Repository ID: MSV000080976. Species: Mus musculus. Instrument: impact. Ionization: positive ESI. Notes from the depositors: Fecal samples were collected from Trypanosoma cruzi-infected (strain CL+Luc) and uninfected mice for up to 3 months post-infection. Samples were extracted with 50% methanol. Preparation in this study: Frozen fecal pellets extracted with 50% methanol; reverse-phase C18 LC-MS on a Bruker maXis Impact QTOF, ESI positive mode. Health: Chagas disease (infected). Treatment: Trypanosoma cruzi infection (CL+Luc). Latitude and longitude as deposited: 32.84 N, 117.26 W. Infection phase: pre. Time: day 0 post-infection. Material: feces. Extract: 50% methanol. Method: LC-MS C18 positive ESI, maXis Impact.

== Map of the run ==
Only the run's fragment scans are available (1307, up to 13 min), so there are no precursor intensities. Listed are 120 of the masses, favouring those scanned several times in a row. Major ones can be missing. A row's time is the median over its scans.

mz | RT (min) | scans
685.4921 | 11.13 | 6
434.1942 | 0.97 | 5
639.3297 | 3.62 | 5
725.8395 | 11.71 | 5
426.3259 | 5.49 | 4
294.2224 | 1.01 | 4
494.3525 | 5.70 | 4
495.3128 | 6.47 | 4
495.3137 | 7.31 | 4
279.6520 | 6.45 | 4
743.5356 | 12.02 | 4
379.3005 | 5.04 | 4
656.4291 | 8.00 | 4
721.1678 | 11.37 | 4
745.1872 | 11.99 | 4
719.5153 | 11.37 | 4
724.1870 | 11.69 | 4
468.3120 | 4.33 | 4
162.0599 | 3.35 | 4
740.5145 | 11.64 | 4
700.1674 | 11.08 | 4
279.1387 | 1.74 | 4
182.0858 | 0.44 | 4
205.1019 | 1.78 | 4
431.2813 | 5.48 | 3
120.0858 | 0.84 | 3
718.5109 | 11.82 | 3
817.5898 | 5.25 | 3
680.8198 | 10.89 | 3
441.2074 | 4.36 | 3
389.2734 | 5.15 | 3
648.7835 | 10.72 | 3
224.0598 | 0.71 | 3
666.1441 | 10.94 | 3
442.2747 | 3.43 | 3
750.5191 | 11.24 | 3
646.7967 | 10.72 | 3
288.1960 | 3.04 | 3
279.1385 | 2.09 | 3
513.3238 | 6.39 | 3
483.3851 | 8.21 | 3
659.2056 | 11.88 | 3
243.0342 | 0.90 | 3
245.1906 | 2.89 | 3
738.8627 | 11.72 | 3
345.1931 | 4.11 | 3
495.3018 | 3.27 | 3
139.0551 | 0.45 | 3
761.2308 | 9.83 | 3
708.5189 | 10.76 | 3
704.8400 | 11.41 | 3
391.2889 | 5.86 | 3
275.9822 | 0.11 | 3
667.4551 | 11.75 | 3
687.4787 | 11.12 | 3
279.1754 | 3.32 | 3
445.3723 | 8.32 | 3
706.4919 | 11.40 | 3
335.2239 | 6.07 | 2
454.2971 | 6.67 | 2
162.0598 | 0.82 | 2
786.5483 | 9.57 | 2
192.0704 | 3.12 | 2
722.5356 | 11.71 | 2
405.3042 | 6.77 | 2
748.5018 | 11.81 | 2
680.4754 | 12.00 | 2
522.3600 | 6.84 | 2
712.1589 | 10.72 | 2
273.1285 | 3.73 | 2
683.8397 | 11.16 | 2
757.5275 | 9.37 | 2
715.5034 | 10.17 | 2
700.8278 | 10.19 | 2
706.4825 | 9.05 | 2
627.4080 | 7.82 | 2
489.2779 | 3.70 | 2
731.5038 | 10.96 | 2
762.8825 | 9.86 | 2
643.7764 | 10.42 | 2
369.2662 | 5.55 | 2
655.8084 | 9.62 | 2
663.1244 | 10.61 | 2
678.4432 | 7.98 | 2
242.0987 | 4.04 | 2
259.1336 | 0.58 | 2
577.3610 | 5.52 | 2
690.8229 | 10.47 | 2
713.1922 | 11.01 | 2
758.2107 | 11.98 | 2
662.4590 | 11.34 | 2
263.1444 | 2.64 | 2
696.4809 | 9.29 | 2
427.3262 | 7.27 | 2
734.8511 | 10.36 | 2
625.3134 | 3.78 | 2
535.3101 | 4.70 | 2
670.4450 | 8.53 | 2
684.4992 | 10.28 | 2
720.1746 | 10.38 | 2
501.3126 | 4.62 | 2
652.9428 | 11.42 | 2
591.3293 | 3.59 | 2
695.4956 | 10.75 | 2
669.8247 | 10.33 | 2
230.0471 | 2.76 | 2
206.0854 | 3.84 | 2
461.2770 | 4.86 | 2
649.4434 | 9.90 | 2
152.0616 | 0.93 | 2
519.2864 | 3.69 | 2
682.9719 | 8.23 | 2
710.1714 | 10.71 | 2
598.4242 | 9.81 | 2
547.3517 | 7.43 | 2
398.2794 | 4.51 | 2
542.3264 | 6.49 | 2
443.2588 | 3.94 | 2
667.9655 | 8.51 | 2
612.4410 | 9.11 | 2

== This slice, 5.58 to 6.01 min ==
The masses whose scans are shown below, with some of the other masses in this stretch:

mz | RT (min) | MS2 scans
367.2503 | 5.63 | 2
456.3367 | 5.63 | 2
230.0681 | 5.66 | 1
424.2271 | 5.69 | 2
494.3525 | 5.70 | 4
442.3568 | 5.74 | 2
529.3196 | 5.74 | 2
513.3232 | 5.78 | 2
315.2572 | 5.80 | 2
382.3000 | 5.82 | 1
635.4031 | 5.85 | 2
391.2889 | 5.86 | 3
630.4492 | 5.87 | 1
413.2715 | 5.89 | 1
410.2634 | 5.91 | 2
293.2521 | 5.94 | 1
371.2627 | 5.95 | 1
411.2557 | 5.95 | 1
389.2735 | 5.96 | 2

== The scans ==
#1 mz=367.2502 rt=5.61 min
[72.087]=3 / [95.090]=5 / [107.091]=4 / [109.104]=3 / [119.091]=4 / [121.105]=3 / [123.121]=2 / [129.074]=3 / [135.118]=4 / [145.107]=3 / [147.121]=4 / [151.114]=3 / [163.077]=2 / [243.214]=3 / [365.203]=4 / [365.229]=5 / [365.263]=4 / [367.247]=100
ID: Best ion formula, uncertain: C21H35O5+. This spectrum alone may not be enough to confirm it.

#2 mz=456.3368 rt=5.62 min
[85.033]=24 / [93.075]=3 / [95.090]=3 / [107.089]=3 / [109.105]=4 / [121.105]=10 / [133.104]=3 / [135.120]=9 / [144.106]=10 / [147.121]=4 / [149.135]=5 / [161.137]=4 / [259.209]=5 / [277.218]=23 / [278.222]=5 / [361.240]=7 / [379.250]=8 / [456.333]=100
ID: Best ion formula, uncertain: C25H46NO6+.

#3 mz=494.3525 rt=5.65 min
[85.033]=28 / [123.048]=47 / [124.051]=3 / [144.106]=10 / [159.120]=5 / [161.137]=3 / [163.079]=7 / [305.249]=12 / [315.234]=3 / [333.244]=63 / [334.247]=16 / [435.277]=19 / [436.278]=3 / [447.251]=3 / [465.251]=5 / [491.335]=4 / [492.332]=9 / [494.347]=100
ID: Best ion formula, uncertain: C28H48NO6+. A better scan would help confirm this.

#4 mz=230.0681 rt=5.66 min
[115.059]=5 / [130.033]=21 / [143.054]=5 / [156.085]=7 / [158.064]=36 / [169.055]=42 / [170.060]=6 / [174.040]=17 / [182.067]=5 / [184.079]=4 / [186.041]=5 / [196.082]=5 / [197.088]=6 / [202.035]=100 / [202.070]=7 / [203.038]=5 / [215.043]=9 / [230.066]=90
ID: Ranked ion formulas (unconfirmed): C10H16NOS2+ 0.34. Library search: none.

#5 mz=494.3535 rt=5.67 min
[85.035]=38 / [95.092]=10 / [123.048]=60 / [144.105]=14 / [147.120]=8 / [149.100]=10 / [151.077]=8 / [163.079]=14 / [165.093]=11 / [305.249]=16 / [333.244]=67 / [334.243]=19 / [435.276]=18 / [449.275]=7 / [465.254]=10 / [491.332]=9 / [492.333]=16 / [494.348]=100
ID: Best ion formula, uncertain: C28H48NO6+. A better scan would help confirm this.

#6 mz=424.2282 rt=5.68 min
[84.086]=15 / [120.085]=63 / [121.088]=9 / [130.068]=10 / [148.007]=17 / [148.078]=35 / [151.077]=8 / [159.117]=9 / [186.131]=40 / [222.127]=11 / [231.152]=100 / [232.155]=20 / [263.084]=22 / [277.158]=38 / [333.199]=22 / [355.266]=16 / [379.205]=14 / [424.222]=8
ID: Best ion formula, uncertain: C24H30N3O4+. A better scan would help confirm this.

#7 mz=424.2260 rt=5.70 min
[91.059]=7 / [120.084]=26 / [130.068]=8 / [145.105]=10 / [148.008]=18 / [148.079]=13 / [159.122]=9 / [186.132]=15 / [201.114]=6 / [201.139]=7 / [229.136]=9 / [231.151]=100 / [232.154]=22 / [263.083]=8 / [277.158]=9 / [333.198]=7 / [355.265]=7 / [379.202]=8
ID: Best ion formula, uncertain: C24H30N3O4+. Class: Carboxylic acids and derivatives. A better scan would help confirm this.
Fragment ions: m/z 379.202 C23H27N2O3+ (CH3NO lost); m/z 333.198 C22H25N2O+ (C2H5NO3 lost); m/z 277.158 C15H21N2O3+; m/z 263.083 C16H11N2O2+; m/z 231.151 C14H19N2O+; m/z 229.136 C14H17N2O+; m/z 201.139 C13H17N2+; m/z 201.114 C10H17O4+

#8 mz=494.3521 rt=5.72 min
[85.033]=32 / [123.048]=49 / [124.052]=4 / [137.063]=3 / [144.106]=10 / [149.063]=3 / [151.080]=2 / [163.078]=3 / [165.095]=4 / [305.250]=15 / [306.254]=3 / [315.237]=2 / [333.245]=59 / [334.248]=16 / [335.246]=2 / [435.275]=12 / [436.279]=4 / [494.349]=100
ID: Best ion formula, uncertain: C28H48NO6+. A better scan would help confirm this.

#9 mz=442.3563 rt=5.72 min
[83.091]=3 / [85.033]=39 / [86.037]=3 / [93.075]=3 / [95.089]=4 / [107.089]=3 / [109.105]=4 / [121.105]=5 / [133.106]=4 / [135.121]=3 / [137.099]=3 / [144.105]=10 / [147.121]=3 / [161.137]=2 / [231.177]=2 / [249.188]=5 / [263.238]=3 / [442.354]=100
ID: Best ion formula, uncertain: C25H48NO5+. A better scan would help confirm this.

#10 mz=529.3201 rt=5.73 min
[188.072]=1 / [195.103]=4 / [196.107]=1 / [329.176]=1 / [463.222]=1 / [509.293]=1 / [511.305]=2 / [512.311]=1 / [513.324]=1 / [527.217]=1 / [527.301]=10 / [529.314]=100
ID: Best ion formula, uncertain: C29H46NaO7+. A better scan would help confirm this.

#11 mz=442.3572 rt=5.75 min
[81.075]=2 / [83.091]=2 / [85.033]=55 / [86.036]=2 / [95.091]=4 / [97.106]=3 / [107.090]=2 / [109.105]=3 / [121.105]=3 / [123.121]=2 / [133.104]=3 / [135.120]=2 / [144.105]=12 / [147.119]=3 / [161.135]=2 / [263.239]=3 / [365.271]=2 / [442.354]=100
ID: Best ion formula, uncertain: C25H48NO5+. A better scan would help confirm this.

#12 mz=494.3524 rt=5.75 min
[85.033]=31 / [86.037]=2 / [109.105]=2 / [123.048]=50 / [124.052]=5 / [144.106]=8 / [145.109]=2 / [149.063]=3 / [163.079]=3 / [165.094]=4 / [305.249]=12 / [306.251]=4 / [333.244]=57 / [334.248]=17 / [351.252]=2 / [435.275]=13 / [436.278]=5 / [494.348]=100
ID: Best ion formula, uncertain: C28H48NO6+. A better scan would help confirm this.

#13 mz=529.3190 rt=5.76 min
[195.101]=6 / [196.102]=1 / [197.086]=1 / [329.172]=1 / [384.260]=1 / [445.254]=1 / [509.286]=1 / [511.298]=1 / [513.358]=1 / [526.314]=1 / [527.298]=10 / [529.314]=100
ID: Best ion formula, uncertain: C29H46NaO7+. A better scan would help confirm this.

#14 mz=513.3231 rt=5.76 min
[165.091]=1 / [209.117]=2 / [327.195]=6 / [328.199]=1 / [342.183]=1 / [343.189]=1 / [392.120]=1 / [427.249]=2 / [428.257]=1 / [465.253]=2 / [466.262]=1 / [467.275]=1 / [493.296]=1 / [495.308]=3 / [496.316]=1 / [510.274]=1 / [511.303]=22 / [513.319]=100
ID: Best ion formula, uncertain: C29H46NaO6+. A better scan would help confirm this.

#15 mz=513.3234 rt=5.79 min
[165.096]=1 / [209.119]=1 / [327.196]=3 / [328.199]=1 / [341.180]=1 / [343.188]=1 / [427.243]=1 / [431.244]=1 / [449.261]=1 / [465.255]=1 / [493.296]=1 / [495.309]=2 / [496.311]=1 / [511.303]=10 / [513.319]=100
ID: Best ion formula, uncertain: C29H46NaO6+. A better scan would help confirm this.

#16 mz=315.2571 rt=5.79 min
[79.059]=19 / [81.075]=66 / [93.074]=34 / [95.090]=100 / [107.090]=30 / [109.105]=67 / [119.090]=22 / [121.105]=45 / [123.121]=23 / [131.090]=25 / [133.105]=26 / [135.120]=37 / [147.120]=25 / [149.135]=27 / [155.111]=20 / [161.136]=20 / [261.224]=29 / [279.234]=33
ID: Likely formula C18H34O4 ([M+H]+, ion C18H35O4+). Some main peaks are unassigned, so the spectrum may be mixed.

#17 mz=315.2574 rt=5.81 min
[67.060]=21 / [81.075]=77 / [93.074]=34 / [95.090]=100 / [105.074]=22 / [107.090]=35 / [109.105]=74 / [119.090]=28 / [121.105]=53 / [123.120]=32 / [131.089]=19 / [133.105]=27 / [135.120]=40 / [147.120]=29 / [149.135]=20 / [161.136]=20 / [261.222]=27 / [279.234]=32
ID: Likely formula C18H34O4 ([M+H]+, ion C18H35O4+). Some main peaks are unassigned, so the spectrum may be mixed.

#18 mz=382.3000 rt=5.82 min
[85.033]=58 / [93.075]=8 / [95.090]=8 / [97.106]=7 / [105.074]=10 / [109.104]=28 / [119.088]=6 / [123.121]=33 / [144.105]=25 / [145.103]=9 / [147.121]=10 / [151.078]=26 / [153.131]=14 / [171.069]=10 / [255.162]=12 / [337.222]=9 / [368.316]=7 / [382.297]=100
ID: Best ion formula, uncertain: C22H40NO4+. A better scan would help confirm this. Some main peaks are unassigned, so the spectrum may be mixed.

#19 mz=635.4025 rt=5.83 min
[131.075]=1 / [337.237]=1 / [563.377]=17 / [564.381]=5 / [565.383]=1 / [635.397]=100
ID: Likely formula C30H60O12 ([M+Na]+, ion C30H60NaO12+). This ion alone may not settle the call.
Fragment ions: m/z 635.397 C30H60NaO12+ precursor; m/z 563.377 C27H56NaO10+ (C3H4O2 lost)

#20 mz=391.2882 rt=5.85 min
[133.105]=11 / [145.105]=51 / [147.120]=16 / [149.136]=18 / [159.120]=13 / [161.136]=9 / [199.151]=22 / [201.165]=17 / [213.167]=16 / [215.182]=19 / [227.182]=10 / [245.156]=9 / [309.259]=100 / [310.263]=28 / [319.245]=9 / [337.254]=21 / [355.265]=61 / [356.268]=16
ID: Tentatively 12-Ketolithocholic acid, CC(CCC(=O)O)C1CCC2C3CCC4CC(O)CCC4(C)C3CC(=O)C12C (C24H38O4, [M+H]+). Class: Steroids and steroid derivatives.
Fragment ions: m/z 355.265 C24H35O2+ (2 H2O lost); m/z 337.254 C24H33O+ (3 H2O lost); m/z 319.245 C24H31+; m/z 309.259 C23H33+; m/z 245.156 C16H21O2+; m/z 227.182 C17H23+; m/z 215.182 C16H23+; m/z 213.167 C16H21+; m/z 201.165 C15H21+; m/z 199.151 C15H19+
Ranked candidates for C24H38O4 [M+H]+: 12-Ketolithocholic acid, CC(CCC(=O)O)C1CCC2C3CCC4CC(O)CCC4(C)C3CC(=O)C12C 0.58; CC(CCC(=O)O)C1CCC2C3CCC4CCCCC4(C)C3C(=O)C(O)C12C 0.07; 3beta-Hydroxy-11-oxo-5beta-cholan-24-oic Acid, CC(CCC(=O)O)C1CCC2C3CCC4CC(O)CCC4(C)C3C(=O)CC12C 0.04; 3a,7k-chenodeoxy-cholic-acid, CC(CCC(=O)O)C1CCC2C3C(=O)CC4CC(O)CCC4(C)C3CCC12C 0.04; 7beta-Hydroxy-12-oxo-5beta-cholan-24-oic Acid, CC(CCC(=O)O)C1CCC2C3C(O)CC4CCCCC4(C)C3CC(=O)C12C 0.04; something else 0.23

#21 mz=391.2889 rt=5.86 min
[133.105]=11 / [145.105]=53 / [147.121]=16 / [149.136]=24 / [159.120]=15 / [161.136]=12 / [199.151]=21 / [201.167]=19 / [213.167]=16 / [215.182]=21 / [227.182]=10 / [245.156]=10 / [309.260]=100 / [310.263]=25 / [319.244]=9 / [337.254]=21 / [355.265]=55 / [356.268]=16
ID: Likely formula C24H38O4 ([M+H]+, ion C24H39O4+). Class: Steroids and steroid derivatives. A better scan would help confirm this.
Fragment ions: m/z 355.265 C24H35O2+ (2 H2O lost); m/z 337.254 C24H33O+ (3 H2O lost); m/z 319.244 C24H31+; m/z 309.260 C23H33+; m/z 245.156 C16H21O2+; m/z 227.182 C17H23+; m/z 215.182 C16H23+; m/z 213.167 C16H21+

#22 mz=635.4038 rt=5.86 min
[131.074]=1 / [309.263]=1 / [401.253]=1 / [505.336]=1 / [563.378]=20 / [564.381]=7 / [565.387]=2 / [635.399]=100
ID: Likely formula C30H60O12 ([M+Na]+, ion C30H60NaO12+). This ion alone may not settle the call.

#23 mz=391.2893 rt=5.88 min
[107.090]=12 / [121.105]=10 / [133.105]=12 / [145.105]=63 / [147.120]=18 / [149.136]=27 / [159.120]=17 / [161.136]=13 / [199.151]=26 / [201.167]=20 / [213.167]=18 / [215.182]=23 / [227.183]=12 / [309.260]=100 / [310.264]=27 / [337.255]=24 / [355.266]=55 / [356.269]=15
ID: Likely formula C24H38O4 ([M+H]+, ion C24H39O4+). Class: Steroids and steroid derivatives. A better scan would help confirm this.
Fragment ions: m/z 355.266 C24H35O2+ (2 H2O lost); m/z 337.255 C24H33O+ (3 H2O lost); m/z 309.260 C23H33+; m/z 227.183 C17H23+; m/z 215.182 C16H23+; m/z 213.167 C16H21+; m/z 201.167 C15H21+

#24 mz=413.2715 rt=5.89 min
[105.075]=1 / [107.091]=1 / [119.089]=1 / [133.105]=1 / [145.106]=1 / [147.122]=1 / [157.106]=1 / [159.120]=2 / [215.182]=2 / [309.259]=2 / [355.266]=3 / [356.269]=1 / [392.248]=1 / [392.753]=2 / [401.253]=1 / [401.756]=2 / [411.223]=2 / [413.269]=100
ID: Elutes with scan 20, and together they fit one molecule, C24H38O4, as [M+H]+ there and [M+Na]+ here. The ion is then C24H38NaO4+.

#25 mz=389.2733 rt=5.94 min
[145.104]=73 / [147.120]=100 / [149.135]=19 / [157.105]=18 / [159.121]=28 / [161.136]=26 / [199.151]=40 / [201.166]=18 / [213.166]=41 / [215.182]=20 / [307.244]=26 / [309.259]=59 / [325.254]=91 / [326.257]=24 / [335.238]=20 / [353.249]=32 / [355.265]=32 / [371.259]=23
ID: Ion formula C24H37O4+; adduct and structure open.

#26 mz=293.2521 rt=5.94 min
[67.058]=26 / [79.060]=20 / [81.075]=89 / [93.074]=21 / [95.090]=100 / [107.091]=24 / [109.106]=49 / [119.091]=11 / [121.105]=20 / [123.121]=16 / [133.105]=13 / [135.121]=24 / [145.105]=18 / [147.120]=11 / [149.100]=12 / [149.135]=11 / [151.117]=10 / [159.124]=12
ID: Likely formula C19H32O2 ([M+H]+, ion C19H33O2+). Some main peaks are unassigned, so the spectrum may be mixed.

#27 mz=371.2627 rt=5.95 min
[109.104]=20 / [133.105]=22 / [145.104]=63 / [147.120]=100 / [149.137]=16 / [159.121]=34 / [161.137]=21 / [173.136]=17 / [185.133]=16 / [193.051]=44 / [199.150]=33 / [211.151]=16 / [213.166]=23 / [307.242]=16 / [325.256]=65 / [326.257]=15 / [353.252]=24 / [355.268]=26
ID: Best ion formula, uncertain: C24H35O3+. A better scan would help confirm this. Some main peaks are unassigned, so the spectrum may be mixed.

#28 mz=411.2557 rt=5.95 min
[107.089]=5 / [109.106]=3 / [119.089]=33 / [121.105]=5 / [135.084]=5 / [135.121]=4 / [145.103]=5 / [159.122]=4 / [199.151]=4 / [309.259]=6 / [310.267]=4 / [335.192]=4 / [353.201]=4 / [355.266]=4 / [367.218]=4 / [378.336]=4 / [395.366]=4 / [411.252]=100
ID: Best ion formula, uncertain: C24H36NaO4+. A better scan would help confirm this.

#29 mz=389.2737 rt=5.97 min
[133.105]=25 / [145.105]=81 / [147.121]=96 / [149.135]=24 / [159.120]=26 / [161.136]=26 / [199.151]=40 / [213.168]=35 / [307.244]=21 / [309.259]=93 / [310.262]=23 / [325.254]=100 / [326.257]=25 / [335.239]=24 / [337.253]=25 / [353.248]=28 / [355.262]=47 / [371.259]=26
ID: Best ion formula, uncertain: C24H37O4+. A better scan would help confirm this.

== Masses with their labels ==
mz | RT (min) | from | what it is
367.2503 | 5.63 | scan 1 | tentatively C21H35O5+
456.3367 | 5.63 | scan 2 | tentatively C25H46NO6+
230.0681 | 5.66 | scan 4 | not assigned
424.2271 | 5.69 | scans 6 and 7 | tentatively C24H30N3O4+
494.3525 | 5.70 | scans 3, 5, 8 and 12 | tentatively C28H48NO6+
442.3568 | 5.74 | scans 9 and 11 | tentatively C25H48NO5+
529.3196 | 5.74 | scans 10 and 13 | tentatively C29H46NaO7+
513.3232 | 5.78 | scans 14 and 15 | tentatively C29H46NaO6+
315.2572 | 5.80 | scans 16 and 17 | probably C18H34O4 [M+H]+ (the spectrum may be mixed)
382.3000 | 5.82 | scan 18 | tentatively C22H40NO4+ (the spectrum may be mixed)
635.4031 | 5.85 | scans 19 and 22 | probably C30H60O12 [M+Na]+
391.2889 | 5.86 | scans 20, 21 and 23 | tentatively 12-Ketolithocholic acid, C24H38O4 [M+H]+
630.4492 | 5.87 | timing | probably [M+NH4]+ of the molecule that gives 635.4031 (C30H60O12)
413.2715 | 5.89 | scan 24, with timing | probably [M+Na]+ of the molecule that gives 391.2889 (tentatively 12-Ketolithocholic acid)
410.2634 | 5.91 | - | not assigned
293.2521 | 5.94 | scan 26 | probably C19H32O2 [M+H]+ (the spectrum may be mixed)
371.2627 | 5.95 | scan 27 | tentatively C24H35O3+ (the spectrum may be mixed)
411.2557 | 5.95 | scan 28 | tentatively C24H36NaO4+
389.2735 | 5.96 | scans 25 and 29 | probably C24H37O4+

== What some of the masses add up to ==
- At 5.85 min, 2 masses probably come from one molecule, C30H60O12: 635.4031 [M+Na]+ and 630.4492 [M+NH4]+.
- At 5.86 min, 2 masses probably come from one molecule, tentatively 12-Ketolithocholic acid (C24H38O4): 391.2889 [M+H]+ and 413.2715 [M+Na]+.